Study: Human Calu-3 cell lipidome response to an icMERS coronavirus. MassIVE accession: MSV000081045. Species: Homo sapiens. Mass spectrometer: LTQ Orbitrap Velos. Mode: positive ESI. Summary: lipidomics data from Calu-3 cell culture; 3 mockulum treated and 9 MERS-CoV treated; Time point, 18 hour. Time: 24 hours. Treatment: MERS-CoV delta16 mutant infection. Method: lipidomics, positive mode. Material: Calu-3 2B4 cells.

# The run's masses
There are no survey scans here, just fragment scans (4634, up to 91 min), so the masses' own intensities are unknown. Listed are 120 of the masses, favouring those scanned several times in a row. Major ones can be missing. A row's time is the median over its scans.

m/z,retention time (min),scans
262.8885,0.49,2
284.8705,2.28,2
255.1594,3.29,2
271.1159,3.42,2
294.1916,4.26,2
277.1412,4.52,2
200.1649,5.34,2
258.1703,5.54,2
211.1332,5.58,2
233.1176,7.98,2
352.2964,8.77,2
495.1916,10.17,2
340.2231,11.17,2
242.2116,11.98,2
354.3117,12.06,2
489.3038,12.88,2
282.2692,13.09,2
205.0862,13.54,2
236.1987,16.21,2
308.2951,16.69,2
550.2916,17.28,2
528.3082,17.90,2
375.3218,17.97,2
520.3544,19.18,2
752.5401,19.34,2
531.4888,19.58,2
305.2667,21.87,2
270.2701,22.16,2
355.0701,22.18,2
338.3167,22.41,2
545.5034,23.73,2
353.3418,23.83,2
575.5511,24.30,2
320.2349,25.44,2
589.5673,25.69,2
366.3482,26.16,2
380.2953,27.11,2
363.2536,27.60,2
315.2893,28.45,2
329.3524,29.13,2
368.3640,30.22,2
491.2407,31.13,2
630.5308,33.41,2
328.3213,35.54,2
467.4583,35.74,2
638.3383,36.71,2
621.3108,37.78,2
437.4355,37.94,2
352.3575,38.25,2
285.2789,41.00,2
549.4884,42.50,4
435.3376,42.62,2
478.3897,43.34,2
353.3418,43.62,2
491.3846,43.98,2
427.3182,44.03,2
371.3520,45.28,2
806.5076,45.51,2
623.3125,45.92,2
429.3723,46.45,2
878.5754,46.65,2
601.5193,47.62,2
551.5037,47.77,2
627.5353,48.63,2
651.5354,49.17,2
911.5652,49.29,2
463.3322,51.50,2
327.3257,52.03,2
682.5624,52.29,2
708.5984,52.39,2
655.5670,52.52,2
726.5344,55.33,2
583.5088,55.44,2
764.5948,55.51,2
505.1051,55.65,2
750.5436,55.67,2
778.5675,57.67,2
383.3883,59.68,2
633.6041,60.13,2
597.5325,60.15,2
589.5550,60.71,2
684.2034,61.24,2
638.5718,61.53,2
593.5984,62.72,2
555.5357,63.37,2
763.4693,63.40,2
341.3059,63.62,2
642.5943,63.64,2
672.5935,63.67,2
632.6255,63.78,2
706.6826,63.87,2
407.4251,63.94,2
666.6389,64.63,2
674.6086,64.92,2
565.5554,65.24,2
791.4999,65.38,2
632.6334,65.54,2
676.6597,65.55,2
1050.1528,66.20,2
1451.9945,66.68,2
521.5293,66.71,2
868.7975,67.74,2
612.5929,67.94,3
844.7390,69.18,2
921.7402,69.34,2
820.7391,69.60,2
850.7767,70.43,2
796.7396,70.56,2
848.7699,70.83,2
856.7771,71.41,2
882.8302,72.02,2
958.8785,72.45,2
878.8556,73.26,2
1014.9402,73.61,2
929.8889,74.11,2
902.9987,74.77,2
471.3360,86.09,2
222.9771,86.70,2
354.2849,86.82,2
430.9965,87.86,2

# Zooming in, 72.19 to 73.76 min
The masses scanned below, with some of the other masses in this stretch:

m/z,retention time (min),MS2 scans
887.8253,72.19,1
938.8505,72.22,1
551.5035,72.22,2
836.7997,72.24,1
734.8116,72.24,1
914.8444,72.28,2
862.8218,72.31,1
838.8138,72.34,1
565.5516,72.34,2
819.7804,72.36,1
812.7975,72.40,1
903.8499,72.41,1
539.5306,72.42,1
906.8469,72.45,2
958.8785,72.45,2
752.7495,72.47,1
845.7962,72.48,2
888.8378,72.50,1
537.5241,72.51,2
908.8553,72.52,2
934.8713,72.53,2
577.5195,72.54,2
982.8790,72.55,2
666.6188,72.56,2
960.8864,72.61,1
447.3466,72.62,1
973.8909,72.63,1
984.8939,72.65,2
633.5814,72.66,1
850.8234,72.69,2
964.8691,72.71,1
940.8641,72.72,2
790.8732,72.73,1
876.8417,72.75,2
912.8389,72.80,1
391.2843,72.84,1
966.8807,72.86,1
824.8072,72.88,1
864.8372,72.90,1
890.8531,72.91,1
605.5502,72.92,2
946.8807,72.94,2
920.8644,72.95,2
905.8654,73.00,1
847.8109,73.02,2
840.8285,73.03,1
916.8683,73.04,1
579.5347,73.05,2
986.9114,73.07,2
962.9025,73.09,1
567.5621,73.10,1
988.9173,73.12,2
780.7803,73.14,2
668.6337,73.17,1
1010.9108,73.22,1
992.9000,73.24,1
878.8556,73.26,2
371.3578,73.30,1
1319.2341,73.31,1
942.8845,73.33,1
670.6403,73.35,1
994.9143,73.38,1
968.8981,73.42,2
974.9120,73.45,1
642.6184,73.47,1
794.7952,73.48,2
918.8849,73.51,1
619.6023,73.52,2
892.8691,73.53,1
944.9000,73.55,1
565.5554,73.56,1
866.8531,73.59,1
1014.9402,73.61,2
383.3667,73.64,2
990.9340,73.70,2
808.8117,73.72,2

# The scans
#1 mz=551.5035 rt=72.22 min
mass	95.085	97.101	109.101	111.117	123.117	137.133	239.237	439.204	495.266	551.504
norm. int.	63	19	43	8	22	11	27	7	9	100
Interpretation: Composition C35H67O4+; not identified further.
Peak assignments: 95.085: C7H11+; 97.101: C7H13+; 109.101: C8H13+; 111.117: C8H15+; 123.117: C9H15+; 137.133: C10H17+; 239.237: C16H31O+; 551.504: C35H67O4+ (precursor)

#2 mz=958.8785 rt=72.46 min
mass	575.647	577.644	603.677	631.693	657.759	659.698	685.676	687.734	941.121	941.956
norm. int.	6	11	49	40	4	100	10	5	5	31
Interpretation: Best ion formula, uncertain: C61H116NO6+. This scan alone may not settle the call.

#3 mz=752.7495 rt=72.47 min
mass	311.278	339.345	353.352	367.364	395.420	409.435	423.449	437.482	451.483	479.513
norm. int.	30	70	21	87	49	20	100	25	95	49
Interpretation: Best ion formula, uncertain: C48H98NO4+. Much of the strong signal is not assigned to this ion.

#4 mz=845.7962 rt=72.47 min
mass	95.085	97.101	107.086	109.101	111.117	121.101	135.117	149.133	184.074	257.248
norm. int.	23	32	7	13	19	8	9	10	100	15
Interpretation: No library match. Formula: undetermined. Low-mass fragments fit 149.133 C11H17+, 135.117 C10H15+, 121.101 C9H13+, 111.117 C8H15+, 109.101 C8H13+, 107.086 C8H11+, 97.101 C7H13+, 95.085 C7H11+.

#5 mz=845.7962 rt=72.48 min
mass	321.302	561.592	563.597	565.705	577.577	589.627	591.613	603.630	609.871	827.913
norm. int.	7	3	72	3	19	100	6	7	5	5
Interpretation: Best ion formula, uncertain: C55H105O5+.
Peak assignments: 589.627: C41H81O+

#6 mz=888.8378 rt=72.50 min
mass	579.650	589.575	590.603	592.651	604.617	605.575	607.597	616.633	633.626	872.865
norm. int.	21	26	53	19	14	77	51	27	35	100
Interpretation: Best ion formula, uncertain: C57H110NO5+. This scan alone may not settle the call.

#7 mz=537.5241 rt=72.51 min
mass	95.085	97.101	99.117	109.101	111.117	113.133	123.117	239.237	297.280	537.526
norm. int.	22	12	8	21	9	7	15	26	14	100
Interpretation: Best ion formula, uncertain: C35H69O3+.
Peak assignments: 95.085: C7H11+; 97.101: C7H13+; 99.117: C7H15+; 109.101: C8H13+; 111.117: C8H15+; 113.133: C8H17+; 123.117: C9H15+; 239.237: C16H31O+; 297.280: C19H37O2+; 537.526: C35H69O3+ (precursor)

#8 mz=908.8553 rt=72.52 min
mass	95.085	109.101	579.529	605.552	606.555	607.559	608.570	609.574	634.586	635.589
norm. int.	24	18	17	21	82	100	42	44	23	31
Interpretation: Composition C57H112NO6+; not identified further. The selected precursor is its M+2 isotope peak.

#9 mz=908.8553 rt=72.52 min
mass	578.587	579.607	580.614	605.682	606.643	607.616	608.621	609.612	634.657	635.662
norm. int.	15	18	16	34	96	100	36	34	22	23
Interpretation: Best ion formula, uncertain: C57H112NO6+. The selected precursor is its M+2 isotope peak.

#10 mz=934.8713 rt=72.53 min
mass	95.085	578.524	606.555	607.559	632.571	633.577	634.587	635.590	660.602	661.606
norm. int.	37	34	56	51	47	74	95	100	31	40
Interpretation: Composition C59H114NO6+; not identified further. The selected precursor is its M+2 isotope peak.

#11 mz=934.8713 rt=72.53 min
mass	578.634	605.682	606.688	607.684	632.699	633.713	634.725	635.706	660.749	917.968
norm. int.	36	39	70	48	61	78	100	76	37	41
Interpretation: Best ion formula, uncertain: C59H114NO6+. The selected precursor is its M+2 isotope peak.

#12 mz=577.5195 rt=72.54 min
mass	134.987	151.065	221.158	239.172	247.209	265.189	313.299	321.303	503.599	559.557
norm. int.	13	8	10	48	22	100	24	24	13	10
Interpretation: Best ion formula, uncertain: C37H69O4+. This scan alone may not settle the call.

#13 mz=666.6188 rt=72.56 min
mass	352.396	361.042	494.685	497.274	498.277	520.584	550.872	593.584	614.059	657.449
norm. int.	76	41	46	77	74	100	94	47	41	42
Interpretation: Composition C45H80NO2+; not identified further. This scan alone may not settle the call.

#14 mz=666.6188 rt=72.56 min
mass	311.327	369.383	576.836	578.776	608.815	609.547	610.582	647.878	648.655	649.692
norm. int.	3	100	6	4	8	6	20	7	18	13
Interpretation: Likely inorganic or metal-containing ion.

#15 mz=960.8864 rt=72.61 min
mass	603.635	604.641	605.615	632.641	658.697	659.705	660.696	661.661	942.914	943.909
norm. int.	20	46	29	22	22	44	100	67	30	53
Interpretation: Best ion formula, uncertain: C61H116NO6+. The selected precursor is its M+2 isotope peak.

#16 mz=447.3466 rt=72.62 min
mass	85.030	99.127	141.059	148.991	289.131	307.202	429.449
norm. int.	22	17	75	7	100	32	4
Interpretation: Best ion formula, uncertain: C28H47O4+. This scan alone may not settle the call. Much of the strong signal is not assigned to this ion.

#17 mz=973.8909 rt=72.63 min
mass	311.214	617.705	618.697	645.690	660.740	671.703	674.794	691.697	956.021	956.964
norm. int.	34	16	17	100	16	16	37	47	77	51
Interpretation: Best ion formula, uncertain: C61H117N2O6+. Another ion of the same compound would help confirm this.

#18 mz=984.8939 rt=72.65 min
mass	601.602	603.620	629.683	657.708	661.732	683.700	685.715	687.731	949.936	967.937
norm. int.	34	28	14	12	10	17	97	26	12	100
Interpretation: Best ion formula, uncertain: C63H118NO6+.

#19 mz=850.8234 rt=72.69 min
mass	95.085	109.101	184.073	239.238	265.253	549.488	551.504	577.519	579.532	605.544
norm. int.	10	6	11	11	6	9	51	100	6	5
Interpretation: Best ion formula, uncertain: C54H108NO5+. This scan alone may not settle the call. Much of the strong signal is not assigned to this ion.

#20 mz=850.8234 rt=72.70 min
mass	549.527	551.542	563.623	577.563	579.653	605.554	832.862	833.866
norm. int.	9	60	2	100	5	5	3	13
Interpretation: Best ion formula, uncertain: C54H108NO5+. This scan alone may not settle the call.

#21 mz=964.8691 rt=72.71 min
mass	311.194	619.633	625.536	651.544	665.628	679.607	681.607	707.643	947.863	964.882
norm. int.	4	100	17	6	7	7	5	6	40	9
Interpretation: Best ion formula, uncertain: C63H114NO5+. This scan alone may not settle the call.

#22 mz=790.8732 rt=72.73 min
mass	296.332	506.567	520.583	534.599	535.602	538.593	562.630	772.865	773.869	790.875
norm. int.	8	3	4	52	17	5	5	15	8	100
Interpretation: [M+H]+ of C54H111NO; a weak lead is N,N-dioctadecyloctadecan-1-amine oxide, CCCCCCCCCCCCCCCCCC[N+]([O-])(CCCCCCCCCCCCCCCCCC)CCCCCCCCCCCCCCCCCC or something close to it.
Peak assignments: 296.332: C20H42N+; 506.567: C35H72N+; 520.583: C36H74N+; 534.599: C37H76N+; 538.593: C36H76NO+; 562.630: C39H80N+; 772.865: C54H110N+ (loss of H2O); 790.875: C54H112NO+ (precursor)

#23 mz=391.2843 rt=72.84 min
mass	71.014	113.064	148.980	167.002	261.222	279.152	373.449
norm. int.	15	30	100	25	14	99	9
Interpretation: Best ion formula, uncertain: C24H39O4+. This scan alone may not settle the call. Much of the strong signal is not assigned to this ion.

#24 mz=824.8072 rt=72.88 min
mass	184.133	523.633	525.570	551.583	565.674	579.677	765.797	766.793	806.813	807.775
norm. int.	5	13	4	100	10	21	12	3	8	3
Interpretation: Best ion formula, uncertain: C52H106NO5+. This scan alone may not settle the call.

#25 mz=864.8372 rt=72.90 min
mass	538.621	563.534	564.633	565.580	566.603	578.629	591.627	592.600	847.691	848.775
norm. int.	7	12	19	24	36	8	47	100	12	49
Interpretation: Best ion formula, uncertain: C55H110NO5+. This scan alone may not settle the call.

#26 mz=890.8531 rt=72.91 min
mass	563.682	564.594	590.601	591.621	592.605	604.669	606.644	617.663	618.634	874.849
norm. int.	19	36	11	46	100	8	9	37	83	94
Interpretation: Best ion formula, uncertain: C57H112NO5+.
Peak assignments: 592.605: C39H78NO2+; 617.663: C43H85O+
Structure candidates for C57H111NO5 [M+H]+, most likely first: CCCCCCCCCCCCCCCCCCCCCCCC=CC(O)C(CO)NC(=O)CCCCCCCCCCCOC(=O)CCCCCCCCCCCCCCCC 0.05; CCCCCCCCCCCCCCCCCCCCCCC=CC(O)C(CO)NC(=O)CCCCCCCCCCCCOC(=O)CCCCCCCCCCCCCCCC 0.04; CCCCCCCCCCCCCCCCCCCCCC=CC(O)C(CO)NC(=O)CCCCCCCCCCCCCOC(=O)CCCCCCCCCCCCCCCC 0.04; CCCCCCCCCCCCCCCCCCCCC=CC(O)C(CO)NC(=O)CCCCCCCCCCCCCCOC(=O)CCCCCCCCCCCCCCCC 0.03; something else 0.84

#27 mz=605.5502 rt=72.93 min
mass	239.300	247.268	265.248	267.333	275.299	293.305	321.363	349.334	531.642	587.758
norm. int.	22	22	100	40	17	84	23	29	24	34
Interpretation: Composition C39H73O4+; not identified further. This scan alone may not settle the call.

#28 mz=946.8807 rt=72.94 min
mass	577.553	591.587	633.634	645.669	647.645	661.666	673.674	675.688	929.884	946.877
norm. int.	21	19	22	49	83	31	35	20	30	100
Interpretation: Best ion formula, uncertain: C60H116NO6+.

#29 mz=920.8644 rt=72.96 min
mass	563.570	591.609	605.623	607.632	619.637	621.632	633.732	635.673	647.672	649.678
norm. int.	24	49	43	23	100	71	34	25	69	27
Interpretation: Best ion formula, uncertain: C58H114NO6+.
Peak assignments: 591.609: C40H79O2+; 605.623: C41H81O2+; 619.637: C42H83O2+; 635.673: C43H87O2+; 647.672: C44H87O2+

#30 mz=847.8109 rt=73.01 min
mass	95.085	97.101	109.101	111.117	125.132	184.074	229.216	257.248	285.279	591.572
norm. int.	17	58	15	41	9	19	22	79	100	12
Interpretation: Best ion formula, uncertain: C55H107O5+.
Peak assignments: 95.085: C7H11+; 97.101: C7H13+; 109.101: C8H13+; 111.117: C8H15+; 125.132: C9H17+; 229.216: C14H29O2+; 257.248: C16H33O2+; 285.279: C18H37O2+; 591.572: C39H75O3+

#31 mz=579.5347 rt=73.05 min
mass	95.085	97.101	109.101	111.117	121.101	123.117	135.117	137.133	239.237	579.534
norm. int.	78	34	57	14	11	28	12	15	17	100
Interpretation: Best ion formula, uncertain: C37H71O4+.
Peak assignments: 95.085: C7H11+; 97.101: C7H13+; 109.101: C8H13+; 111.117: C8H15+; 121.101: C9H13+; 123.117: C9H15+; 135.117: C10H15+; 137.133: C10H17+; 239.237: C16H31O+; 579.534: C37H71O4+ (precursor)

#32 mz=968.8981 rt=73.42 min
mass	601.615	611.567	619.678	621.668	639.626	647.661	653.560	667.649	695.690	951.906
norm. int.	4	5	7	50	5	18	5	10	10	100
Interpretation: Best ion formula, uncertain: C63H118NO5+. This scan alone may not settle the call.

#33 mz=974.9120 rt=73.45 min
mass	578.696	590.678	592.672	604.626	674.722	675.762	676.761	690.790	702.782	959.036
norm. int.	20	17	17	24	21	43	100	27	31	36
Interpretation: Best ion formula, uncertain: C62H120NO6+.

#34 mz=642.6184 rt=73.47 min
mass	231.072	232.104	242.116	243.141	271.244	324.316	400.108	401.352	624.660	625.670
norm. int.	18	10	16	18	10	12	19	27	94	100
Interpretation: Best ion formula, uncertain: C43H80NO2+. This scan alone may not settle the call.

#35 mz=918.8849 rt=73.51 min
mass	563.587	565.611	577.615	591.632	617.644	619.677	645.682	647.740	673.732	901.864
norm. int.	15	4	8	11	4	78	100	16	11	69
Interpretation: Best ion formula, uncertain: C59H116NO5+. This scan alone may not settle the call.
Peak assignments: 619.677: C43H87O+

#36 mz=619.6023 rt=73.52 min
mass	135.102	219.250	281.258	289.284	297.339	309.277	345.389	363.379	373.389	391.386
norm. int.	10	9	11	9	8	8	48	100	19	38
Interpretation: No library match. Formula: undetermined. Low-mass fragments fit 135.102 C6H15O3+.

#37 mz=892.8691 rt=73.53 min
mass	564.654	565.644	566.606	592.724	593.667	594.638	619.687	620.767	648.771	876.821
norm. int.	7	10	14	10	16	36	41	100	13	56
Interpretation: Best ion formula, uncertain: C57H114NO5+.

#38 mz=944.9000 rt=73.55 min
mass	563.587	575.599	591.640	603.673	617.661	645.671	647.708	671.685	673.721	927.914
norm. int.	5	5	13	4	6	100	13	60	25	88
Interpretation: Best ion formula, uncertain: C61H118NO5+. This scan alone may not settle the call.

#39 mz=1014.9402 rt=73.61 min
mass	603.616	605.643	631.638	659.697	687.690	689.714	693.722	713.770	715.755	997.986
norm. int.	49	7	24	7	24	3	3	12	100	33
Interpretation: Composition C65H124NO6+; not identified further. Likely class: Glycerolipids. This scan alone may not settle the call.
Peak assignments: 631.638: C43H83O2+

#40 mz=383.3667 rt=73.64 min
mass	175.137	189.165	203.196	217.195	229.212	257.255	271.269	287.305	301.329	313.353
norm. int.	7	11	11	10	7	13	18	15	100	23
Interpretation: Composition C28H47+; not identified further. This scan alone may not settle the call. Much of the strong signal is not assigned to this ion.

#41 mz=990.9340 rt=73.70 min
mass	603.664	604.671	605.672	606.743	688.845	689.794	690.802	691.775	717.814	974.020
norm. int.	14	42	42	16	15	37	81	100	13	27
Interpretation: Best ion formula, uncertain: C63H122NO6+. The selected precursor is its M+2 isotope peak.

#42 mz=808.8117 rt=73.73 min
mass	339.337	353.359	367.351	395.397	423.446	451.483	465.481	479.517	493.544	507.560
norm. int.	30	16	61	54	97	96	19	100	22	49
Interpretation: Best ion formula, uncertain: C52H106NO4+. This scan alone may not settle the call.

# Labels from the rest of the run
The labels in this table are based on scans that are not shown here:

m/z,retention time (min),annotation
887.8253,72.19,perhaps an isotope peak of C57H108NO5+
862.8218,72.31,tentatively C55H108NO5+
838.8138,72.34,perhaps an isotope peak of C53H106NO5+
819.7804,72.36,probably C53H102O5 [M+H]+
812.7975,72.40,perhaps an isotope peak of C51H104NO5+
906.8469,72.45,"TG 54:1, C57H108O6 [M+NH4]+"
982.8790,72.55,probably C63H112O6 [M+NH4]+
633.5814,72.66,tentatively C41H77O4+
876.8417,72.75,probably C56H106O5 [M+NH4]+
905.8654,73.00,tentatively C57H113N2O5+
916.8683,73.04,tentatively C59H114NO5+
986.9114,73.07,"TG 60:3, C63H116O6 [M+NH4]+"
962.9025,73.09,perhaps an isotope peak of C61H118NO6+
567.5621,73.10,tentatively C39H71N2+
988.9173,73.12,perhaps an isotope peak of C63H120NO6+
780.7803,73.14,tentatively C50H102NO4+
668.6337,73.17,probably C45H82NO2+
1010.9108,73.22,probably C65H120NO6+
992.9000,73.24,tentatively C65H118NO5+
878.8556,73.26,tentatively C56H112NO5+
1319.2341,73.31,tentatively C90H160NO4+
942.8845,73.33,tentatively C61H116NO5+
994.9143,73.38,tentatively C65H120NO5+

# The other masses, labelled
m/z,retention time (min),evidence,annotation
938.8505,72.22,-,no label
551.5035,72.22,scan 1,C35H67O4+
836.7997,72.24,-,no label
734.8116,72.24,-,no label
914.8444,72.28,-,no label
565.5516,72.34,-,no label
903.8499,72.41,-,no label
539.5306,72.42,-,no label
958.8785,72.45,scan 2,tentatively C61H116NO6+
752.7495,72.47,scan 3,tentatively C48H98NO4+ (the spectrum may be mixed)
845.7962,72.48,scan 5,tentatively C55H105O5+
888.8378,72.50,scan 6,tentatively C57H110NO5+
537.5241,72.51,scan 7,tentatively C35H69O3+
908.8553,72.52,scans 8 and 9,perhaps an isotope peak of C57H112NO6+
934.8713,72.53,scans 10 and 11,perhaps an isotope peak of C59H114NO6+
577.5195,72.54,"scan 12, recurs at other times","tentatively C37H69O4+ (perhaps background, or a peak's tail)"
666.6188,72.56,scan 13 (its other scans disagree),probably C45H80NO2+
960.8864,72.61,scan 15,perhaps an isotope peak of C61H116NO6+
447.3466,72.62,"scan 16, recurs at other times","tentatively C28H47O4+ (the spectrum may be mixed) (perhaps background, or a peak's tail)"
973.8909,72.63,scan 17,tentatively C61H117N2O6+
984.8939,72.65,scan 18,tentatively C63H118NO6+
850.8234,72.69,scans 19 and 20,tentatively C54H108NO5+ (the spectrum may be mixed)
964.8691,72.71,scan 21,tentatively C63H114NO5+
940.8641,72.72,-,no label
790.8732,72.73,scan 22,"tentatively N,N-dioctadecyloctadecan-1-amine oxide or an isomer, C54H111NO [M+H]+, usually a lab contaminant"
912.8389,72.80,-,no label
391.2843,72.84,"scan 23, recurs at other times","tentatively C24H39O4+ (the spectrum may be mixed) (perhaps background, or a peak's tail)"
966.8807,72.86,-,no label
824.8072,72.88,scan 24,tentatively C52H106NO5+
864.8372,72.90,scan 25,tentatively C55H110NO5+
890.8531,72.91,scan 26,tentatively C57H112NO5+
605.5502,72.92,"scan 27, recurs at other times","probably C39H73O4+ (perhaps background, or a peak's tail)"
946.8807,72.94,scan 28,tentatively C60H116NO6+
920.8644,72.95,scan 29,tentatively C58H114NO6+
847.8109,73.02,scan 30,tentatively C55H107O5+
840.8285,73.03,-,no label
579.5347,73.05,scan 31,tentatively C37H71O4+
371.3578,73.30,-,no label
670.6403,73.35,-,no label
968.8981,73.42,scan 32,tentatively C63H118NO5+
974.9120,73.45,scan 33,tentatively C62H120NO6+
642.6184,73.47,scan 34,tentatively C43H80NO2+
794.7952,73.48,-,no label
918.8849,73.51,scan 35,tentatively C59H116NO5+
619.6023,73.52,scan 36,no label
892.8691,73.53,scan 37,tentatively C57H114NO5+
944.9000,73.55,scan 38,tentatively C61H118NO5+
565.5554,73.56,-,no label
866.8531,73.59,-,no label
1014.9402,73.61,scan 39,probably C65H124NO6+
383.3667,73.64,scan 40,probably C28H47+ (the spectrum may be mixed)
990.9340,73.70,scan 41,perhaps an isotope peak of C63H122NO6+
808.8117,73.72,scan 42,tentatively C52H106NO4+